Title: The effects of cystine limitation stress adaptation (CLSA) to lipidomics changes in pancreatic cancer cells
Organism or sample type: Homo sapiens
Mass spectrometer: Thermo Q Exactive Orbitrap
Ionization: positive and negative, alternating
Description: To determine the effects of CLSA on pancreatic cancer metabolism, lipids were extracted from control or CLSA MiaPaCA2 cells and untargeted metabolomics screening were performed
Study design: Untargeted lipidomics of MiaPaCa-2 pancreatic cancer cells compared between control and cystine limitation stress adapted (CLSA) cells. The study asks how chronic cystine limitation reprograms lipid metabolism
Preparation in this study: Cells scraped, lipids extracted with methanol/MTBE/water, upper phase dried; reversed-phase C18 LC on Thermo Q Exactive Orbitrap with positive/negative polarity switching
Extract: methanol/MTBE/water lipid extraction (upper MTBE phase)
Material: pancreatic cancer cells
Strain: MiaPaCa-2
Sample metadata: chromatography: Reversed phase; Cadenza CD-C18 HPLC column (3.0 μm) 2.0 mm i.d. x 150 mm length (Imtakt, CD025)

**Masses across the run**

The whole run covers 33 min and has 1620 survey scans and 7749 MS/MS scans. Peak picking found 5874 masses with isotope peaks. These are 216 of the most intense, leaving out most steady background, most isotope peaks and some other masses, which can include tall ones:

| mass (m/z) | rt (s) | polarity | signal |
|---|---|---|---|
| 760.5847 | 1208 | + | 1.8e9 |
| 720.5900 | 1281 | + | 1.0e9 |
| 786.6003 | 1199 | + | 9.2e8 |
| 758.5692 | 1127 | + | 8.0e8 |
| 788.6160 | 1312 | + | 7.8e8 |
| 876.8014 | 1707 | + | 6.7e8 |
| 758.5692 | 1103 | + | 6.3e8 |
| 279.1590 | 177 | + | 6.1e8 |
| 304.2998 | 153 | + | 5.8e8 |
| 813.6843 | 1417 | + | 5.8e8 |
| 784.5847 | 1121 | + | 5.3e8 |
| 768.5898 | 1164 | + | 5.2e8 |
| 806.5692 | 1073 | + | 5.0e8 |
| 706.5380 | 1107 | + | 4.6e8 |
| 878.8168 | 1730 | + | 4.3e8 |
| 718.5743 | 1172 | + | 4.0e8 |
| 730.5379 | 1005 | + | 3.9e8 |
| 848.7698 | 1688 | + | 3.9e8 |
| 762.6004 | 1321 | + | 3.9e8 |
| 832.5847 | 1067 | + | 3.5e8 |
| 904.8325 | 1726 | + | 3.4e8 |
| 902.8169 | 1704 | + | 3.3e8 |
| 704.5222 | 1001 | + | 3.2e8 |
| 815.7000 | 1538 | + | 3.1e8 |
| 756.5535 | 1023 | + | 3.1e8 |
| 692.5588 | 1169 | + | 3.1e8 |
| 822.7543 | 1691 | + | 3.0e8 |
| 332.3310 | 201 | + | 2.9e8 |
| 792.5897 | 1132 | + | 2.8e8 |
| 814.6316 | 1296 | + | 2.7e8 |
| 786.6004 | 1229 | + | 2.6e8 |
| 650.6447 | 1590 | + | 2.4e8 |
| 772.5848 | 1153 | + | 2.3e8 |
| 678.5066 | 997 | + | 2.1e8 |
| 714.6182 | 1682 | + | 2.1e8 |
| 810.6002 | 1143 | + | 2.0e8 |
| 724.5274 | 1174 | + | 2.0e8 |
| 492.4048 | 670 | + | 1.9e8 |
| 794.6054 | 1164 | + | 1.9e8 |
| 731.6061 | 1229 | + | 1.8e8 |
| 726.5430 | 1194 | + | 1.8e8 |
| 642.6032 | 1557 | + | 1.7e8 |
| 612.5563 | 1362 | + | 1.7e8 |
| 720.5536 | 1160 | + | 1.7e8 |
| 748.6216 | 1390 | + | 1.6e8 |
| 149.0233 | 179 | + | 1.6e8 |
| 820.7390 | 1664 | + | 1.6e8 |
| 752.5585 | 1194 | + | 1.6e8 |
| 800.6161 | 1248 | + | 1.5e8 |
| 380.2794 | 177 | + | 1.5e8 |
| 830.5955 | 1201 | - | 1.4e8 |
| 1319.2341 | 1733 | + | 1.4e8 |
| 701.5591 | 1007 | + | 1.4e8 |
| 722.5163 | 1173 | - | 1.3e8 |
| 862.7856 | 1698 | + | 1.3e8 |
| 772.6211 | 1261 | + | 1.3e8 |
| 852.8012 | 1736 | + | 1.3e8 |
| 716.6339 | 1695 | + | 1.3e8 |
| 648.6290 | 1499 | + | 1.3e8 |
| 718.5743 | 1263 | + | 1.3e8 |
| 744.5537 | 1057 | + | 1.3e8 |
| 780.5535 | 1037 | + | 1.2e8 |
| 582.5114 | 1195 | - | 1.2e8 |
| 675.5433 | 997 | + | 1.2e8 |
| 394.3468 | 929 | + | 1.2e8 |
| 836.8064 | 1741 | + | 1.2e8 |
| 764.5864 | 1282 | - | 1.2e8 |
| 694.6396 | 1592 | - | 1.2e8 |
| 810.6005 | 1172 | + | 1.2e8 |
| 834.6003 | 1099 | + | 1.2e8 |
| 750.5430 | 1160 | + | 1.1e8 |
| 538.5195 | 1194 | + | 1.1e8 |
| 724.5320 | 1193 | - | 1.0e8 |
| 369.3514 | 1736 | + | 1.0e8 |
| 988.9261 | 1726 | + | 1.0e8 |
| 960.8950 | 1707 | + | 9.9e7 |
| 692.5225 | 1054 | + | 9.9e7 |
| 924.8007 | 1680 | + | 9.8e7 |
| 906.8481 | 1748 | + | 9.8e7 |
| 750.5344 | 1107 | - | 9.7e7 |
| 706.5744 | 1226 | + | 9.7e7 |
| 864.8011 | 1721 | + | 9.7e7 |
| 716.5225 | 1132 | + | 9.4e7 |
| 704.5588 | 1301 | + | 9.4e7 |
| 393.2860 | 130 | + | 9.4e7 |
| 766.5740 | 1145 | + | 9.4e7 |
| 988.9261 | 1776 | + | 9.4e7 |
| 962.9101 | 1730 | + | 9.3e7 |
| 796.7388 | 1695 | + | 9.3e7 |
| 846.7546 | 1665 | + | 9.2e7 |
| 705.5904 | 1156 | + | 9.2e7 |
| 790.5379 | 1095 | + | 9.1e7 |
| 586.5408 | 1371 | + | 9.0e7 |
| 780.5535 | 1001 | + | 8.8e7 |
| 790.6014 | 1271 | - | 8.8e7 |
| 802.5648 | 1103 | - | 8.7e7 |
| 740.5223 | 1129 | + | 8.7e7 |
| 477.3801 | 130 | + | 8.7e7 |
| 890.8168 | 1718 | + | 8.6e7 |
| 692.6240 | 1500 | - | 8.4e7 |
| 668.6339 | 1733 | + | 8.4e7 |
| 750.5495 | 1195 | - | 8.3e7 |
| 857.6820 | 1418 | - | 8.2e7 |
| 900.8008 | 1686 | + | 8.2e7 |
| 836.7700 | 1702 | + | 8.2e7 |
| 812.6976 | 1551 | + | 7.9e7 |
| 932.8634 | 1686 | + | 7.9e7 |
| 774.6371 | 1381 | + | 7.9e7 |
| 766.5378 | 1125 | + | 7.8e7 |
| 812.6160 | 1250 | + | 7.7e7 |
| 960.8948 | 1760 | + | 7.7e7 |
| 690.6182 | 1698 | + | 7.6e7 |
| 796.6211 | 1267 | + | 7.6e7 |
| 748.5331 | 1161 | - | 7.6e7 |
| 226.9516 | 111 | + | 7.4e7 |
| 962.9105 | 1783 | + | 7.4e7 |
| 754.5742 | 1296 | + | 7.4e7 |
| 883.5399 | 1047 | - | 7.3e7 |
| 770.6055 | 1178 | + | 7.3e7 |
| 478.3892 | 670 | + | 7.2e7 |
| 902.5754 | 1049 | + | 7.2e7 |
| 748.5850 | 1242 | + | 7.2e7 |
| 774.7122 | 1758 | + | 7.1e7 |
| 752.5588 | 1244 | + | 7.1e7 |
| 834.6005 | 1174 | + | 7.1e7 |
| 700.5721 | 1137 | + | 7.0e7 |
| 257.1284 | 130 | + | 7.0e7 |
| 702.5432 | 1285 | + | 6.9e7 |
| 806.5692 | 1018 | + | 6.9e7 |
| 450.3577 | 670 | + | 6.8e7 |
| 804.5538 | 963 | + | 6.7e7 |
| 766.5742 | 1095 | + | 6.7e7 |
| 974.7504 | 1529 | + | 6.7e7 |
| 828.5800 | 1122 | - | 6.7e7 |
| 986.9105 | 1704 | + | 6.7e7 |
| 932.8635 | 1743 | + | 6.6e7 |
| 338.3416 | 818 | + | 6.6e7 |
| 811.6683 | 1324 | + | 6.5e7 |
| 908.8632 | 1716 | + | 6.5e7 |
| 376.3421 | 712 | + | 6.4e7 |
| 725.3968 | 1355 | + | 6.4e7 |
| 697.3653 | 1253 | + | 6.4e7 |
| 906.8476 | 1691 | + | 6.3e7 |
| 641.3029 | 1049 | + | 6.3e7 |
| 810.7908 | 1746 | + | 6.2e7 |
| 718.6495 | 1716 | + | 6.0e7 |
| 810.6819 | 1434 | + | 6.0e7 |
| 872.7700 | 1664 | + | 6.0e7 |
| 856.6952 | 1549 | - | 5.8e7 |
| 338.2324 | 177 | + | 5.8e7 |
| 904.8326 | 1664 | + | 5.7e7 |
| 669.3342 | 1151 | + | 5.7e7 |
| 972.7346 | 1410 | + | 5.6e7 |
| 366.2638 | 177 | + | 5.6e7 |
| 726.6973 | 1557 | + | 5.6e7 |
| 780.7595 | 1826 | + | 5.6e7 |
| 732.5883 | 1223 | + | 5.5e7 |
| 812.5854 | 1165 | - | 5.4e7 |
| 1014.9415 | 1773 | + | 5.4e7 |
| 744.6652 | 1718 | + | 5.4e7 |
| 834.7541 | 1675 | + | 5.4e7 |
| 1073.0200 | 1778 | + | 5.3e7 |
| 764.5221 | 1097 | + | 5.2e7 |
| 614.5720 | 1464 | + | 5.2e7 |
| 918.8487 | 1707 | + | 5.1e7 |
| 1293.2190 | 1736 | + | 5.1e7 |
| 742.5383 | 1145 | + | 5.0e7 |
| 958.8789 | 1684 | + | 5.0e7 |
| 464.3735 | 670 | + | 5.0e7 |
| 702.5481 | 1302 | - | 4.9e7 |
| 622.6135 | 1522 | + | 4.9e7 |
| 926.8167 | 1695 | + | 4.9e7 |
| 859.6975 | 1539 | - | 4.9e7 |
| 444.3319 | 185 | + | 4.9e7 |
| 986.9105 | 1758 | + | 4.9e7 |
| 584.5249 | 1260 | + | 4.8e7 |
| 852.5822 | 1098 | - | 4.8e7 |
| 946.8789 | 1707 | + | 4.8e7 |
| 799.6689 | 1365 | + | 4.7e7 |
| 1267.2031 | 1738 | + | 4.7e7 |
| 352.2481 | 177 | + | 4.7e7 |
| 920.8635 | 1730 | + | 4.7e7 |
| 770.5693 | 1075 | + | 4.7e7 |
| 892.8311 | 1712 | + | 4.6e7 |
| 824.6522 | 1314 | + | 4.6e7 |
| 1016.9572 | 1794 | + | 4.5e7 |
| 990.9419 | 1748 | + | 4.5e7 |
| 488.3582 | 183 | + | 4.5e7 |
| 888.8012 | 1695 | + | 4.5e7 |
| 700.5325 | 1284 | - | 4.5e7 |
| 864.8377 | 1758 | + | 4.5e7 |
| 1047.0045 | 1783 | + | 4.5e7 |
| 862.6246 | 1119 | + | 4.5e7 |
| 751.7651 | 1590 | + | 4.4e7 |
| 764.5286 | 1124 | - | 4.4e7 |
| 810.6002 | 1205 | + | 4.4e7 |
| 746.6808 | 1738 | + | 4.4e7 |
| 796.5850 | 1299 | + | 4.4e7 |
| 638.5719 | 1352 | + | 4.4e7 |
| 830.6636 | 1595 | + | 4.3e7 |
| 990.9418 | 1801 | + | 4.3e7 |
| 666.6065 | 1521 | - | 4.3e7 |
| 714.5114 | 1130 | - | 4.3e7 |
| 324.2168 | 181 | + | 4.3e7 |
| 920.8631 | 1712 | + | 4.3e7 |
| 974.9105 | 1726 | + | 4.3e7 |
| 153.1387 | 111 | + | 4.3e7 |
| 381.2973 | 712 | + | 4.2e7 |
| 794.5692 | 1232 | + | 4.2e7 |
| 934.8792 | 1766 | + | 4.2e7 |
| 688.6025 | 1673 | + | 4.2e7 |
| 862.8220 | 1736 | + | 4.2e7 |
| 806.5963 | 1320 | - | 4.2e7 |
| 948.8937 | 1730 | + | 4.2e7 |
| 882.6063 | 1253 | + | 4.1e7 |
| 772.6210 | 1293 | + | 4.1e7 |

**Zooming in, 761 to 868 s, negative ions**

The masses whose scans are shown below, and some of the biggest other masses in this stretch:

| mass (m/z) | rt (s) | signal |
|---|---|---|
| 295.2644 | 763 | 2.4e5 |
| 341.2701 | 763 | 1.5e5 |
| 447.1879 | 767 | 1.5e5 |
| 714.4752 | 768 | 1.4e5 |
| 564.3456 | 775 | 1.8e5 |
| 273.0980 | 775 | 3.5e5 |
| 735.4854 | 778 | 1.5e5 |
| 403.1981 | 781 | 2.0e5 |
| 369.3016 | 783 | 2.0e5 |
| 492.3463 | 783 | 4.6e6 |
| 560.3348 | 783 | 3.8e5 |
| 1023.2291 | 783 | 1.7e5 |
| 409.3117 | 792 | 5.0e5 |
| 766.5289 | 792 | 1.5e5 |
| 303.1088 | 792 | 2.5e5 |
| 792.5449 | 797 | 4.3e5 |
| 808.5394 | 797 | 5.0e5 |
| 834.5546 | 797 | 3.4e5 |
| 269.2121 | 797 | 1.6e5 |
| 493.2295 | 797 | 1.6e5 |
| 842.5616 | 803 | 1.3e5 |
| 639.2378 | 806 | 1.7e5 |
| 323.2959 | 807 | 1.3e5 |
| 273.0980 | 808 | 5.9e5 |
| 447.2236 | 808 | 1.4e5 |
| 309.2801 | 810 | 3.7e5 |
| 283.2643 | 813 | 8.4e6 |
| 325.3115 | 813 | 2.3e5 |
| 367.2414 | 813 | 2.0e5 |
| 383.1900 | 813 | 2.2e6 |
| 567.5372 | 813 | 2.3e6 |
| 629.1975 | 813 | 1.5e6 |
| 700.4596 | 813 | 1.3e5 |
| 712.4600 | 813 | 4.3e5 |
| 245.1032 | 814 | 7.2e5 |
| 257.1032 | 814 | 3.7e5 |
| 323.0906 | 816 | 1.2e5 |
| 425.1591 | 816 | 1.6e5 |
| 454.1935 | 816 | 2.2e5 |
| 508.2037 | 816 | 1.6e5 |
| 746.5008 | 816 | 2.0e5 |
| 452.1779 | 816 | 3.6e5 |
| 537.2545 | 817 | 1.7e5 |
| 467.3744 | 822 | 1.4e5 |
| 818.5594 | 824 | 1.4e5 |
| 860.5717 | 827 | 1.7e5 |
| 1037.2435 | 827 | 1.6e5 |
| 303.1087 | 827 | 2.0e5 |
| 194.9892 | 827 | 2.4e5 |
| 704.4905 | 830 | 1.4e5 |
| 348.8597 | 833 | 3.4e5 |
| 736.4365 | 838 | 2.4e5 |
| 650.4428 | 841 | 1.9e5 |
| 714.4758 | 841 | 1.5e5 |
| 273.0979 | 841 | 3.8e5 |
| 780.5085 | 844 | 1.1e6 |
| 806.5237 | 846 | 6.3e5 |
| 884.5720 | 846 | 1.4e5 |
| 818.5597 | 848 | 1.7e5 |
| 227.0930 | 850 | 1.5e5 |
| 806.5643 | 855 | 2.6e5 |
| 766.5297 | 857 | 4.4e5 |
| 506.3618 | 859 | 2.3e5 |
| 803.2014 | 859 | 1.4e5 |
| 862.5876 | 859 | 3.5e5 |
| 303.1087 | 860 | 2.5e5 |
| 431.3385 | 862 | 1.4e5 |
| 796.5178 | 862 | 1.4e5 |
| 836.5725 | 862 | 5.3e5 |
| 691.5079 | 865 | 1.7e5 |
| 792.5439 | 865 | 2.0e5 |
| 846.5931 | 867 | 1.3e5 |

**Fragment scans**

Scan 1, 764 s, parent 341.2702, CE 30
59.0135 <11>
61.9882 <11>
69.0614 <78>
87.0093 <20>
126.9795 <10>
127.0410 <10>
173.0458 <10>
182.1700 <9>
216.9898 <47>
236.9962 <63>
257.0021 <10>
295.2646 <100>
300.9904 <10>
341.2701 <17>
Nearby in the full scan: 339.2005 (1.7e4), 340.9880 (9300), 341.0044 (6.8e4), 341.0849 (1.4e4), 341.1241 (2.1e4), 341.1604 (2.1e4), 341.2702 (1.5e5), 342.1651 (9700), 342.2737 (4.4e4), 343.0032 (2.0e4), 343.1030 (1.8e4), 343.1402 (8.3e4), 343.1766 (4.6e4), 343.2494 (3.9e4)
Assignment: Composition C20H37O4-; not identified further. Some main peaks are unassigned, so the spectrum may be mixed.

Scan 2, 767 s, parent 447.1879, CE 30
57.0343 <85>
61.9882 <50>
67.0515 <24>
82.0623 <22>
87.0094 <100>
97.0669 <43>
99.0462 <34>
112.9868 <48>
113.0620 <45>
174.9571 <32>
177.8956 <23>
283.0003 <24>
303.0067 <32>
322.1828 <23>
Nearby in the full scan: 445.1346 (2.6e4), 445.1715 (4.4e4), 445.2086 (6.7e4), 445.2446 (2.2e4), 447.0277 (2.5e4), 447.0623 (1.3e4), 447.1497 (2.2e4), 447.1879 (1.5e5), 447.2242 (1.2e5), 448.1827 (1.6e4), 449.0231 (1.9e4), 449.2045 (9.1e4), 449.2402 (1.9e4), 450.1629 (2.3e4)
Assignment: Small ions: 87.0094 C3H3O3-, 57.0343 C3H5O-. No formula scored well. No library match. The spectrum may be mixed.

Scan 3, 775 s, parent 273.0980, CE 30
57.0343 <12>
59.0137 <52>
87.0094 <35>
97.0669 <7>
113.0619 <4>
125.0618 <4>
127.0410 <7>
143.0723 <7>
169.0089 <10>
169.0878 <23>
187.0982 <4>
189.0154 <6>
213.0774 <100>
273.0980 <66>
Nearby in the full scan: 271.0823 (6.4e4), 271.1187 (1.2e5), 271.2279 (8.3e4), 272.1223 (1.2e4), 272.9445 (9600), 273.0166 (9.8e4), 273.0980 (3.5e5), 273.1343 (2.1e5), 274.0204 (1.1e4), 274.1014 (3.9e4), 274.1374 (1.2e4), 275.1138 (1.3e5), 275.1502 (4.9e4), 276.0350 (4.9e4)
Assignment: Composition C12H17O7-; not identified further. (p = 0.99).
Annotated peaks:
- 273.0980 = precursor
- 213.0774 = C10H13O5- loss of C2H4O2
- 169.0878 = C9H13O3- loss of C3H4O4
- 143.0723 = C7H11O3- loss of C5H6O4
- 127.0410 = C6H7O3- loss of C6H10O4
- 97.0669 = C6H9O- loss of C6H8O6
- 87.0094 = C3H3O3- loss of C9H14O4
- 59.0137 = C2H3O2-
- 57.0343 = C3H5O-

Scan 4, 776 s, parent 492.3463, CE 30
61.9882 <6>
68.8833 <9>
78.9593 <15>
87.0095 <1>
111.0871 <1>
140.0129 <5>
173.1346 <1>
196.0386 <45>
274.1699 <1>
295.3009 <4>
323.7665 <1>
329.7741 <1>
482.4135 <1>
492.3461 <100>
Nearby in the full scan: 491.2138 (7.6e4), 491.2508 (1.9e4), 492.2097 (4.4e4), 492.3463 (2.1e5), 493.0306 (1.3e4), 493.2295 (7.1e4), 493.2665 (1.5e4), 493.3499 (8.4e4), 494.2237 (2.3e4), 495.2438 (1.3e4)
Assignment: Composition C25H51NO6P-; not identified further. (p = 1.00). Likely class: Glycerophospholipids.
Annotated peaks:
- 492.3461 = precursor
- 295.3009 = C20H39O- loss of C5H12NO5P
- 196.0386 = C5H11NO5P-
- 140.0129 = C2H7NO4P-
- 78.9593 = O3P-

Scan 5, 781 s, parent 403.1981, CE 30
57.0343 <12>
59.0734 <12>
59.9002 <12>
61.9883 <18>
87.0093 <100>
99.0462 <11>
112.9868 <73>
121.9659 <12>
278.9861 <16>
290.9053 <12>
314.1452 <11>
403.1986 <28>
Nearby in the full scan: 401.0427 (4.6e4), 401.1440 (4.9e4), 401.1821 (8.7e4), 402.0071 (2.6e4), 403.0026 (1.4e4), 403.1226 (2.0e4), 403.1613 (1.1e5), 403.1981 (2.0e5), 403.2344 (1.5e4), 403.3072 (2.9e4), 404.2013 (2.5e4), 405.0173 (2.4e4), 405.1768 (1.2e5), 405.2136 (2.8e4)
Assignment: Small ions: 87.0093 C3H3O3-, 57.0343 C3H5O-. No formula scored well. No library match.

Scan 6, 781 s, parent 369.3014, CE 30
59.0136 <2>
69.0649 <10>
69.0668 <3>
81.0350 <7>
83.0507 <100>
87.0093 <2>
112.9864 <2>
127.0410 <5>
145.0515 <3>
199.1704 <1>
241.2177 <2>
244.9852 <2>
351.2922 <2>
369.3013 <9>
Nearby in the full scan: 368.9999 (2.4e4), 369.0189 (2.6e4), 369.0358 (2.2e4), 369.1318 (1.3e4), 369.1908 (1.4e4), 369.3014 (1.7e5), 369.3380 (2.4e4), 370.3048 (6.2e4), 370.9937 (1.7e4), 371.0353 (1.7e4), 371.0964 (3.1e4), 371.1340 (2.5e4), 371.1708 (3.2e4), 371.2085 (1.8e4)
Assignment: [M-H]- of C22H42O4; probably Di(2-ethylhexyl) adipate, CCCCC(CC)COC(=O)CCCCC(=O)OCC(CC)CCCC or a near isomer. (p = 0.70). Likely class: Fatty Acyls.
Ranked candidates for C22H42O4 [M-H]-:
- 0.37 Di(2-ethylhexyl) adipate, CCCCC(CC)COC(=O)CCCCC(=O)OCC(CC)CCCC
- 0.08 6-hexadecan-7-yloxy-6-oxohexanoic acid, CCCCCCCCCC(CCCCCC)OC(=O)CCCCC(=O)O
- 0.04 6-hexadecoxy-6-oxohexanoic acid, CCCCCCCCCCCCCCCCOC(=O)CCCCC(=O)O
- 0.03 6-hexadecan-2-yloxy-6-oxohexanoic acid, CCCCCCCCCCCCCCC(C)OC(=O)CCCCC(=O)O
- 0.03 6-(2-hexyldecoxy)-6-oxohexanoic acid, CCCCCCCCC(CCCCCC)COC(=O)CCCCC(=O)O
- 0.45 none of these
Annotated peaks:
- 369.3013 = precursor
- 127.0410 = C6H7O3-
- 83.0507 = C5H7O-
- 81.0350 = C5H5O-

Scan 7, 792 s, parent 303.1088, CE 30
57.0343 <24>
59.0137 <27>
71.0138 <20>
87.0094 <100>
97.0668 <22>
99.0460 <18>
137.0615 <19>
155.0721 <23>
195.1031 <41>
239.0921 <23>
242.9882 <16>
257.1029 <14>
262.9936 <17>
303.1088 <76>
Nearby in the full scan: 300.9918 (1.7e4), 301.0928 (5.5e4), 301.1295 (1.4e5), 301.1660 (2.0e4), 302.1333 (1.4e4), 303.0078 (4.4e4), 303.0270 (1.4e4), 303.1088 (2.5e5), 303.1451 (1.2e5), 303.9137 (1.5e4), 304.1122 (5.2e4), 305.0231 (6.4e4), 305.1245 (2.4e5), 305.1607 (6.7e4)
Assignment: Composition C13H19O8-; not identified further. (p = 0.91).
Annotated peaks:
- 303.1088 = precursor
- 257.1029 = C12H17O6- loss of CH2O2
- 239.0921 = C12H15O5- loss of CH2O2 + H2O
- 195.1031 = C11H15O3- loss of C2H4O5
- 155.0721 = C8H11O3- loss of C5H8O5
- 137.0615 = C8H9O2- loss of C5H10O6
- 99.0460 = C5H7O2-
- 97.0668 = C6H9O-
- 87.0094 = C3H3O3-
- 71.0138 = C3H3O2-
- 59.0137 = C2H3O2-
- 57.0343 = C3H5O-

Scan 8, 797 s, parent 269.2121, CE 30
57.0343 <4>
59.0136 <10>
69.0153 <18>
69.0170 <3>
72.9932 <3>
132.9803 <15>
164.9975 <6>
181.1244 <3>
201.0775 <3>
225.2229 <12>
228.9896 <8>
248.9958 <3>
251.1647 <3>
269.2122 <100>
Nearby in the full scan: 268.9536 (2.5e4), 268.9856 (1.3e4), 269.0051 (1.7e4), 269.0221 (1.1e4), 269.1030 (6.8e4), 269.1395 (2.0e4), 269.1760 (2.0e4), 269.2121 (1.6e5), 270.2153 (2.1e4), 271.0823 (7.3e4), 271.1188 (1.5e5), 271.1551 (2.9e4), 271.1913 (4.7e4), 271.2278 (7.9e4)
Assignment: Ion formula probably C16H29O3-. The spectrum may be mixed.

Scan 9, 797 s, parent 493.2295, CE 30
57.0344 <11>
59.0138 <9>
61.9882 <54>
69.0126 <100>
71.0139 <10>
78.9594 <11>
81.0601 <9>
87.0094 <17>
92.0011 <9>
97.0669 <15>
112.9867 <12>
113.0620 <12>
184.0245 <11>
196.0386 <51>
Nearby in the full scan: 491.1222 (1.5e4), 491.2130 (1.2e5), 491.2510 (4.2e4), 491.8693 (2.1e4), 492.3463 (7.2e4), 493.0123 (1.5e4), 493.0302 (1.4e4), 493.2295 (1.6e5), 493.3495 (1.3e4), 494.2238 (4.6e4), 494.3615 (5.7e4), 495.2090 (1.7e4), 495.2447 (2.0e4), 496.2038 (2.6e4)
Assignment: Small ions: 87.0094 C3H3O3-, 71.0139 C3H3O2-, 59.0138 C2H3O2-, 57.0344 C3H5O-. No formula scored well. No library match.

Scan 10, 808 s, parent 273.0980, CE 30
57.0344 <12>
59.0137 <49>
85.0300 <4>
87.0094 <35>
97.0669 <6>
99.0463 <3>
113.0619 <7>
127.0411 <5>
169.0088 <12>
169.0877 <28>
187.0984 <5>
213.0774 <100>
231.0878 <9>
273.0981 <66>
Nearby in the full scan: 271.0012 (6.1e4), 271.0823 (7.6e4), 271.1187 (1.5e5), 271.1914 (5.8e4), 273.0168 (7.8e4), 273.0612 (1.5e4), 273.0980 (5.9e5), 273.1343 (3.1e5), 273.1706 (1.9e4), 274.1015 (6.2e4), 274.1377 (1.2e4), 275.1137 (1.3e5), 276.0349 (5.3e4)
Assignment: Composition C12H17O7-; not identified further. (p = 0.99).
Annotated peaks:
- 273.0981 = precursor
- 231.0878 = C10H15O6- loss of C2H2O
- 213.0774 = C10H13O5- loss of C2H4O2
- 187.0984 = C9H15O4- loss of C3H2O3
- 169.0877 = C9H13O3- loss of C3H4O4
- 127.0411 = C6H7O3- loss of C6H10O4
- 113.0619 = C6H9O2- loss of C6H8O5
- 97.0669 = C6H9O- loss of C6H8O6
- 87.0094 = C3H3O3- loss of C9H14O4
- 85.0300 = C4H5O2- loss of C8H12O5
- 59.0137 = C2H3O2-
- 57.0344 = C3H5O-

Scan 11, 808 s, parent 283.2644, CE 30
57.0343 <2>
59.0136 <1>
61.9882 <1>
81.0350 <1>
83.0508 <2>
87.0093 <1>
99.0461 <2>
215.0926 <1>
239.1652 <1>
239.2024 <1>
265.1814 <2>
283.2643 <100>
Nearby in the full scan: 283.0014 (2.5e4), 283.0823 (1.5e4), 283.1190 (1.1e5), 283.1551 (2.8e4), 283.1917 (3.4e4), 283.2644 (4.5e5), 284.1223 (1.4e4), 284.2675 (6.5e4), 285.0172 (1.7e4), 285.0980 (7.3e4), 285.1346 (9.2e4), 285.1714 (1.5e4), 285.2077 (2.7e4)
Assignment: Composition C18H35O2-; not identified further. This scan alone may not settle the call. (p = 0.98).
Annotated peaks:
- 283.2643 = precursor
- 239.2024 = C15H27O2- loss of C3H8
- 99.0461 = C5H7O2- loss of C13H28
- 83.0508 = C5H7O-
- 81.0350 = C5H5O-
- 59.0136 = C2H3O2-
- 57.0343 = C3H5O-

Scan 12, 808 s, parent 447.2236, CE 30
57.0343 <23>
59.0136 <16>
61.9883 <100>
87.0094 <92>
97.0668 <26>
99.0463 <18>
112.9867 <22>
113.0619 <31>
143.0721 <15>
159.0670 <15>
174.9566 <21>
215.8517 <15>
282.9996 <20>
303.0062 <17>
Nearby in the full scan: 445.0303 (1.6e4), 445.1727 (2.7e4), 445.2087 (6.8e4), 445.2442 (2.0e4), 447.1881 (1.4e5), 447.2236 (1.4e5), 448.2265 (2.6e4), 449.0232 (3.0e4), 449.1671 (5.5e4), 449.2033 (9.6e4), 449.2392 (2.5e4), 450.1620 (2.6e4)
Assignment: Small ions: 143.0721 C7H11O3-, 87.0094 C3H3O3-, 59.0136 C2H3O2-, 57.0343 C3H5O-. No formula scored well. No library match.

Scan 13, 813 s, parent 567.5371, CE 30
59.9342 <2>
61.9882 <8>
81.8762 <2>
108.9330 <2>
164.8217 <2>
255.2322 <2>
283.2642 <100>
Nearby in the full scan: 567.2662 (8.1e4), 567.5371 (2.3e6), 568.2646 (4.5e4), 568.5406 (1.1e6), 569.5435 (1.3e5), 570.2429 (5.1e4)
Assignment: Ion formula probably C36H71O4-. (p = 0.84).
Annotated peaks:
- 283.2642 = C18H35O2-

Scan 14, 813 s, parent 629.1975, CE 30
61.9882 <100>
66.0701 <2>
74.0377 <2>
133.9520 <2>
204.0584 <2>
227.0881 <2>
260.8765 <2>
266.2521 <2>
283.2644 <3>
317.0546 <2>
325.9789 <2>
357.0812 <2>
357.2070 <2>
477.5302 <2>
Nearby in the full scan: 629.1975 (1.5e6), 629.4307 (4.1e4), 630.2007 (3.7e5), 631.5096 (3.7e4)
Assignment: Ranked ion formulas (unconfirmed): C23H38N2O16P-, score 0.26. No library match.

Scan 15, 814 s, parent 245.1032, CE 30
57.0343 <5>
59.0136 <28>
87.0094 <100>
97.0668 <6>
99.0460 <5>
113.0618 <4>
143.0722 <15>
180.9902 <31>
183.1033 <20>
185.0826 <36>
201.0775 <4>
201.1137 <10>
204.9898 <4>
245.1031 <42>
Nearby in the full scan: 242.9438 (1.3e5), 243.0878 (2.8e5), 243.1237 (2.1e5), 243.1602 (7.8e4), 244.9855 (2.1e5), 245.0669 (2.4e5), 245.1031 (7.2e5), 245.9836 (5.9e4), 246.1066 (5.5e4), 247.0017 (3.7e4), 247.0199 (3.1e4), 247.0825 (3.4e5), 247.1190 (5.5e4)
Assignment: Composition C11H17O6-; not identified further. (p = 1.00).
Annotated peaks:
- 245.1031 = precursor
- 201.1137 = C10H17O4- loss of CO2
- 185.0826 = C9H13O4- loss of C2H4O2
- 183.1033 = C10H15O3- loss of CH2O3
- 143.0722 = C7H11O3- loss of C4H6O3
- 99.0460 = C5H7O2- loss of C6H10O4
- 97.0668 = C6H9O- loss of C5H8O5
- 87.0094 = C3H3O3- loss of C8H14O3
- 59.0136 = C2H3O2- loss of C9H14O4
- 57.0343 = C3H5O- loss of C8H12O5

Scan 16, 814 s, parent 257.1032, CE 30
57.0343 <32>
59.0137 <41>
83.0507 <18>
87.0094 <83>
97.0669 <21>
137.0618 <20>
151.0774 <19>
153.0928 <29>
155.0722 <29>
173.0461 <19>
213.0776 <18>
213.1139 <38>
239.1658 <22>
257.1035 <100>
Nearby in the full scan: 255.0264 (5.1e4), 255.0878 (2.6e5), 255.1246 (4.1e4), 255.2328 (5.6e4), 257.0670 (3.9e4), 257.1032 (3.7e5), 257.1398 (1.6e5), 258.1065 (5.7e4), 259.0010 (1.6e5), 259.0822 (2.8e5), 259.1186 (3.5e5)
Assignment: Ion C12H17O6-, likely [M-H]- of C12H18O6; structure open. (p = 0.87).
Annotated peaks:
- 257.1035 = precursor
- 213.1139 = C11H17O4- loss of CO2
- 213.0776 = C10H13O5- loss of C2H4O
- 173.0461 = C7H9O5- loss of C5H8O
- 155.0722 = C8H11O3- loss of C4H6O3
- 153.0928 = C9H13O2- loss of C3H4O4
- 151.0774 = C9H11O2- loss of C3H6O4
- 137.0618 = C8H9O2- loss of C4H8O4
- 97.0669 = C6H9O- loss of C6H8O5
- 87.0094 = C3H3O3- loss of C9H14O3
- 83.0507 = C5H7O- loss of C7H10O5
- 59.0137 = C2H3O2- loss of C10H14O4
- 57.0343 = C3H5O-

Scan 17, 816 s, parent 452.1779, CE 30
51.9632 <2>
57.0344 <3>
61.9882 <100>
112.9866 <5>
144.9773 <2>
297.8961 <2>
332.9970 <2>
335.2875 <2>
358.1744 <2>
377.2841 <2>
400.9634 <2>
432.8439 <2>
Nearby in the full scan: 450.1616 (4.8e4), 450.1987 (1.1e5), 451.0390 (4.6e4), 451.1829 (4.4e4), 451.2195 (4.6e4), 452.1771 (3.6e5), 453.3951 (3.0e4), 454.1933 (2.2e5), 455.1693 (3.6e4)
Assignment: Ranked ion formulas (unconfirmed): C18H30NO12-, score 0.77. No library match.

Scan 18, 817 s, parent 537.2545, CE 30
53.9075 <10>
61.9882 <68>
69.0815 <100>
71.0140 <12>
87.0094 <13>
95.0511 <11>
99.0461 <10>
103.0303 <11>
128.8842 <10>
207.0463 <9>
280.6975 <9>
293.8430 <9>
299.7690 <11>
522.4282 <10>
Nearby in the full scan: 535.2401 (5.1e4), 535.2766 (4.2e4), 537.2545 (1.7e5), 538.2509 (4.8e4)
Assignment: Small ions: 87.0094 C3H3O3-, 71.0140 C3H3O2-. No formula scored well. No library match.

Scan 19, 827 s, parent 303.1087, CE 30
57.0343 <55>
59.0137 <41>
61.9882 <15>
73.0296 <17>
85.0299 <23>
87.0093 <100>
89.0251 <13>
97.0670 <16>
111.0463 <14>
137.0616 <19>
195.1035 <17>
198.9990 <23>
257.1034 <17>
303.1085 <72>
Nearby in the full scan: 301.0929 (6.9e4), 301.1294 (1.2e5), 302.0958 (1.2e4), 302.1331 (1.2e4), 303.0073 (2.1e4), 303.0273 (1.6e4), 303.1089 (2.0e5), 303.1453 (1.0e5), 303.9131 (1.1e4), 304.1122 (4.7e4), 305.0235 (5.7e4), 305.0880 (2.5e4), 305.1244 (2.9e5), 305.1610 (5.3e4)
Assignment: Composition C13H19O8-; not identified further. (p = 0.91).
Annotated peaks:
- 303.1085 = precursor
- 257.1034 = C12H17O6- loss of CH2O2
- 195.1035 = C11H15O3- loss of C2H4O5
- 137.0616 = C8H9O2- loss of C5H10O6
- 89.0251 = C3H5O3-
- 87.0093 = C3H3O3-
- 85.0299 = C4H5O2-
- 73.0296 = C3H5O2-
- 59.0137 = C2H3O2-
- 57.0343 = C3H5O-

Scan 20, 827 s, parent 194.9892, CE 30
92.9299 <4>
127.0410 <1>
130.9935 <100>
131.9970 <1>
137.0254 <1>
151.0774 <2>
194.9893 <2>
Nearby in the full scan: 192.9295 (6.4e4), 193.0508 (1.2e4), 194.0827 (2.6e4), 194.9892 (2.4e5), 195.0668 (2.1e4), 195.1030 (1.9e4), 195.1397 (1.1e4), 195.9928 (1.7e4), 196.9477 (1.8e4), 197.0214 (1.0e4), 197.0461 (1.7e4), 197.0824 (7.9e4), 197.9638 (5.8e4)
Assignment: Ranked ion formulas (unconfirmed): C5H8O4PS-, score 0.15. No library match.

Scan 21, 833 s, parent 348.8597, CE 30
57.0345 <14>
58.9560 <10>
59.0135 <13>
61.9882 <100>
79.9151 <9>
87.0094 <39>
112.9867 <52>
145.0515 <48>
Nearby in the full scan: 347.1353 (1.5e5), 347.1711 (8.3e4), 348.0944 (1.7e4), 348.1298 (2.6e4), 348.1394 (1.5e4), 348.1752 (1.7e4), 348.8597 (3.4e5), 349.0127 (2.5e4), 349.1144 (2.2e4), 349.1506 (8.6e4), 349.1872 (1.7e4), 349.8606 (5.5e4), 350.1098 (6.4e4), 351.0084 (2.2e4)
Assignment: Small ions: 87.0094 C3H3O3-, 59.0135 C2H3O2-, 57.0345 C3H5O-. No formula scored well. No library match.

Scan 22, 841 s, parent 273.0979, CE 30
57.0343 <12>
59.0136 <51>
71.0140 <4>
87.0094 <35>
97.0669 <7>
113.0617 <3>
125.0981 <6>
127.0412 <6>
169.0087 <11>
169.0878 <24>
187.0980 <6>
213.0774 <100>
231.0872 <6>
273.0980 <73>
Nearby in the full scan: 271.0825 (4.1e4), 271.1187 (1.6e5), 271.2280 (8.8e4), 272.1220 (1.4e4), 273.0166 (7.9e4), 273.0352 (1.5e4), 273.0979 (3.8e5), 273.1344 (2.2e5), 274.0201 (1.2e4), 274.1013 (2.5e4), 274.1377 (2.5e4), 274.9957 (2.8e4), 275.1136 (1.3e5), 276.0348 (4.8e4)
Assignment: Composition C12H17O7-; not identified further. (p = 0.99).
Annotated peaks:
- 273.0980 = precursor
- 231.0872 = C10H15O6- loss of C2H2O
- 213.0774 = C10H13O5- loss of C2H4O2
- 187.0980 = C9H15O4- loss of C3H2O3
- 169.0878 = C9H13O3- loss of C3H4O4
- 125.0981 = C8H13O- loss of C4H4O6
- 97.0669 = C6H9O- loss of C6H8O6
- 87.0094 = C3H3O3- loss of C9H14O4
- 59.0136 = C2H3O2-
- 57.0343 = C3H5O-

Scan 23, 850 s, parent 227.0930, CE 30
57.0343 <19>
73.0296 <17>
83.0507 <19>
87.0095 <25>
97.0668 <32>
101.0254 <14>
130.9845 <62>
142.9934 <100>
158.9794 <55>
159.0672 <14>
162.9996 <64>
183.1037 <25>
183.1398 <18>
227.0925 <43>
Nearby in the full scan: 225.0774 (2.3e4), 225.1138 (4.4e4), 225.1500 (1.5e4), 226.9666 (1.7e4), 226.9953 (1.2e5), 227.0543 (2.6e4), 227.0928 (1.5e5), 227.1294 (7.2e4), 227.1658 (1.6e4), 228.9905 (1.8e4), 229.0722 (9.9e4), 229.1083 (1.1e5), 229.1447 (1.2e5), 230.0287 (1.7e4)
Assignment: Ion formula probably C11H15O5-. Another ion of the same compound would help confirm this. Some main peaks are unassigned, so the spectrum may be mixed. The spectrum may be mixed.

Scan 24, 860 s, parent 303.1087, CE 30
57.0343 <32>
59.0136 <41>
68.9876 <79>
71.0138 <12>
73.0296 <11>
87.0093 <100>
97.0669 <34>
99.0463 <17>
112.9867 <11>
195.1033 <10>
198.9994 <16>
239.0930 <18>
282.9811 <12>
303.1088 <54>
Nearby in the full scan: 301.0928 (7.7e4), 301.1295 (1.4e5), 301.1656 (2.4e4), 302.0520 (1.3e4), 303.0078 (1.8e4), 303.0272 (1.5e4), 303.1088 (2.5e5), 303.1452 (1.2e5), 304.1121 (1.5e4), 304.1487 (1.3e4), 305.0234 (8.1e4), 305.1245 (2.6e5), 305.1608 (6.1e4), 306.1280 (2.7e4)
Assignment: Composition C13H19O8-; not identified further. (p = 0.91).
Annotated peaks:
- 303.1088 = precursor
- 239.0930 = C12H15O5- loss of CH2O2 + H2O
- 195.1033 = C11H15O3- loss of C2H4O5
- 97.0669 = C6H9O-
- 87.0093 = C3H3O3-
- 73.0296 = C3H5O2-
- 71.0138 = C3H3O2-
- 59.0136 = C2H3O2-
- 57.0343 = C3H5O-

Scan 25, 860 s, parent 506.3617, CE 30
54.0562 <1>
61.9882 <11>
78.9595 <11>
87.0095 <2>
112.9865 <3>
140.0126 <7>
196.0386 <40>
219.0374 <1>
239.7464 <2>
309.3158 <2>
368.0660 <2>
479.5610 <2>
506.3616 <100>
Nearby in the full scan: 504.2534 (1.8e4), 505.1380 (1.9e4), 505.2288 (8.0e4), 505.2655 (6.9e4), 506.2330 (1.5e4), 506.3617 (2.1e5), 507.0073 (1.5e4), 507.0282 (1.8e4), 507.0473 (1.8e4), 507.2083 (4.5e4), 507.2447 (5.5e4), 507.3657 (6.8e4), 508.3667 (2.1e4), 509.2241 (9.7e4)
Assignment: Composition C26H53NO6P-; not identified further. (p = 0.96).
Annotated peaks:
- 506.3616 = precursor
- 309.3158 = C21H41O- loss of C5H12NO5P
- 196.0386 = C5H11NO5P-
- 140.0126 = C2H7NO4P-
- 87.0095 = C3H3O3-
- 78.9595 = O3P-

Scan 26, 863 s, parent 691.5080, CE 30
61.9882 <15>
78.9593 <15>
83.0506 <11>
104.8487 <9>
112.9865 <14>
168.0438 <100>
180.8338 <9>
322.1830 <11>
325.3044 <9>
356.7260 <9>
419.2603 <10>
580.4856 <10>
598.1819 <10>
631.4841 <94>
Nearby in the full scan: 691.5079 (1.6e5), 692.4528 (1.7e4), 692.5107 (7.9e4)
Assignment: Composition C36H72N2O8P-; not identified further. (p = 0.99). Likely class: Sphingolipids.
Annotated peaks:
- 631.4841 = C34H68N2O6P- loss of C2H4O2
- 580.4856 = C35H67NO3P- loss of CH5NO5
- 322.1830 = C21H24NO2-
- 168.0438 = C4H11NO4P-
- 83.0506 = C5H7O-
- 78.9593 = O3P-

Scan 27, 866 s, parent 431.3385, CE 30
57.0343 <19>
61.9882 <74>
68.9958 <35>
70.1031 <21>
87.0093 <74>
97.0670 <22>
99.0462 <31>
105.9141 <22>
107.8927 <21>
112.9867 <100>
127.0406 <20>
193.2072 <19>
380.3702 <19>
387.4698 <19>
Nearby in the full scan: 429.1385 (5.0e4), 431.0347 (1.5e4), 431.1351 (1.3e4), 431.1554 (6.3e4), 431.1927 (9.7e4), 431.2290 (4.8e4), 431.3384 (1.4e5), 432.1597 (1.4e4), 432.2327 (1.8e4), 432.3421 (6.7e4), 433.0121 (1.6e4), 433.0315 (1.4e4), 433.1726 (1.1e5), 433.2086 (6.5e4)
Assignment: Small ions: 127.0406 C6H7O3-, 87.0093 C3H3O3-, 57.0343 C3H5O-. No formula scored well. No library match. The spectrum may be mixed.

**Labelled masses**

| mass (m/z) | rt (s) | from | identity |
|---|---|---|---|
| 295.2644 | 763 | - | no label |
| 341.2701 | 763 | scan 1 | probably C20H37O4- (the spectrum may be mixed) |
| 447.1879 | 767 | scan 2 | no label |
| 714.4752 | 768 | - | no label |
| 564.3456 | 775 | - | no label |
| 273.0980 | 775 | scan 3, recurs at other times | C12H17O7- (perhaps background, or a peak's tail) |
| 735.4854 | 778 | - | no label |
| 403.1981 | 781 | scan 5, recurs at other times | no label (perhaps background, or a peak's tail) |
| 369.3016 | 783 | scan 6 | likely Di(2-ethylhexyl) adipate or an isomer, C22H42O4 [M-H]-, usually a lab contaminant |
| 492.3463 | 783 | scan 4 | C25H51NO6P- |
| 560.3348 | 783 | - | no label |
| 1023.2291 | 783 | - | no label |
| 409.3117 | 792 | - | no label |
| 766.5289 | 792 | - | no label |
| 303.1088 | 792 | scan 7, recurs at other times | C13H19O8- (perhaps background, or a peak's tail) |
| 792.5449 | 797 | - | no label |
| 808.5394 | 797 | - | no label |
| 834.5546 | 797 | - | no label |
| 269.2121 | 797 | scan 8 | tentatively C16H29O3- (the spectrum may be mixed) |
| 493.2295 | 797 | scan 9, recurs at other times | no label (perhaps background, or a peak's tail) |
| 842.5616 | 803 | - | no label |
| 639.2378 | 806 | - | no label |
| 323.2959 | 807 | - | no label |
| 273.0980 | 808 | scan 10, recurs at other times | C12H17O7- (perhaps background, or a peak's tail) |
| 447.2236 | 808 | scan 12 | no label |
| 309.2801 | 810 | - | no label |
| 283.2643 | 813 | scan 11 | probably C18H35O2- |
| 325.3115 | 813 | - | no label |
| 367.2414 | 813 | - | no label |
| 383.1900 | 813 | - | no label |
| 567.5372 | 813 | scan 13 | tentatively C36H71O4- |
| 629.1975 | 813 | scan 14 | no label |
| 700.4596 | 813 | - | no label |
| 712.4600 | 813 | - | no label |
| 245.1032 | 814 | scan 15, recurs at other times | C11H17O6- (perhaps background, or a peak's tail) |
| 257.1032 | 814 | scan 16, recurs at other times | probably C12H18O6 [M-H]- (perhaps background, or a peak's tail) |
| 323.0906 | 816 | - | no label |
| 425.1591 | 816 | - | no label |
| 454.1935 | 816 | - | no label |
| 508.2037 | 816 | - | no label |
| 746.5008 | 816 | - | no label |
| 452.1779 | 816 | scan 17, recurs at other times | no label (perhaps background, or a peak's tail) |
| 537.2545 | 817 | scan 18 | no label |
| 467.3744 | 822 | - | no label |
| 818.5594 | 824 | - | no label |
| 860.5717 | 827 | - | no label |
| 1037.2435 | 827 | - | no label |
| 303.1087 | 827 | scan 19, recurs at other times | C13H19O8- (perhaps background, or a peak's tail) |
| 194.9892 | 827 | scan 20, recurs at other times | no label (perhaps background, or a peak's tail) |
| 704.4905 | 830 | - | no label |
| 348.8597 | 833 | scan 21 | no label |
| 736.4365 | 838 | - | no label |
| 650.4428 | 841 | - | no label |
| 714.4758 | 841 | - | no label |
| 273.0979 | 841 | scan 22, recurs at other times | C12H17O7- (perhaps background, or a peak's tail) |
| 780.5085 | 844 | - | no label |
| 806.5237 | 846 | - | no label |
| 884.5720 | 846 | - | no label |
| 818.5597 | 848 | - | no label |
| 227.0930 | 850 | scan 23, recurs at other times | tentatively C11H15O5- (the spectrum may be mixed) (perhaps background, or a peak's tail) |
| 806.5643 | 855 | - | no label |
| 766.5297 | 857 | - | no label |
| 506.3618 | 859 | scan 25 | C26H53NO6P- |
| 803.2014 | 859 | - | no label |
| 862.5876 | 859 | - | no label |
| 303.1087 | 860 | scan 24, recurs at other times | C13H19O8- (perhaps background, or a peak's tail) |
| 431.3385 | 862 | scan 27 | no label |
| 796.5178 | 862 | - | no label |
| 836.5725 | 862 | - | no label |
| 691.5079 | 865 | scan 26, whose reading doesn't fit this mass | no label |
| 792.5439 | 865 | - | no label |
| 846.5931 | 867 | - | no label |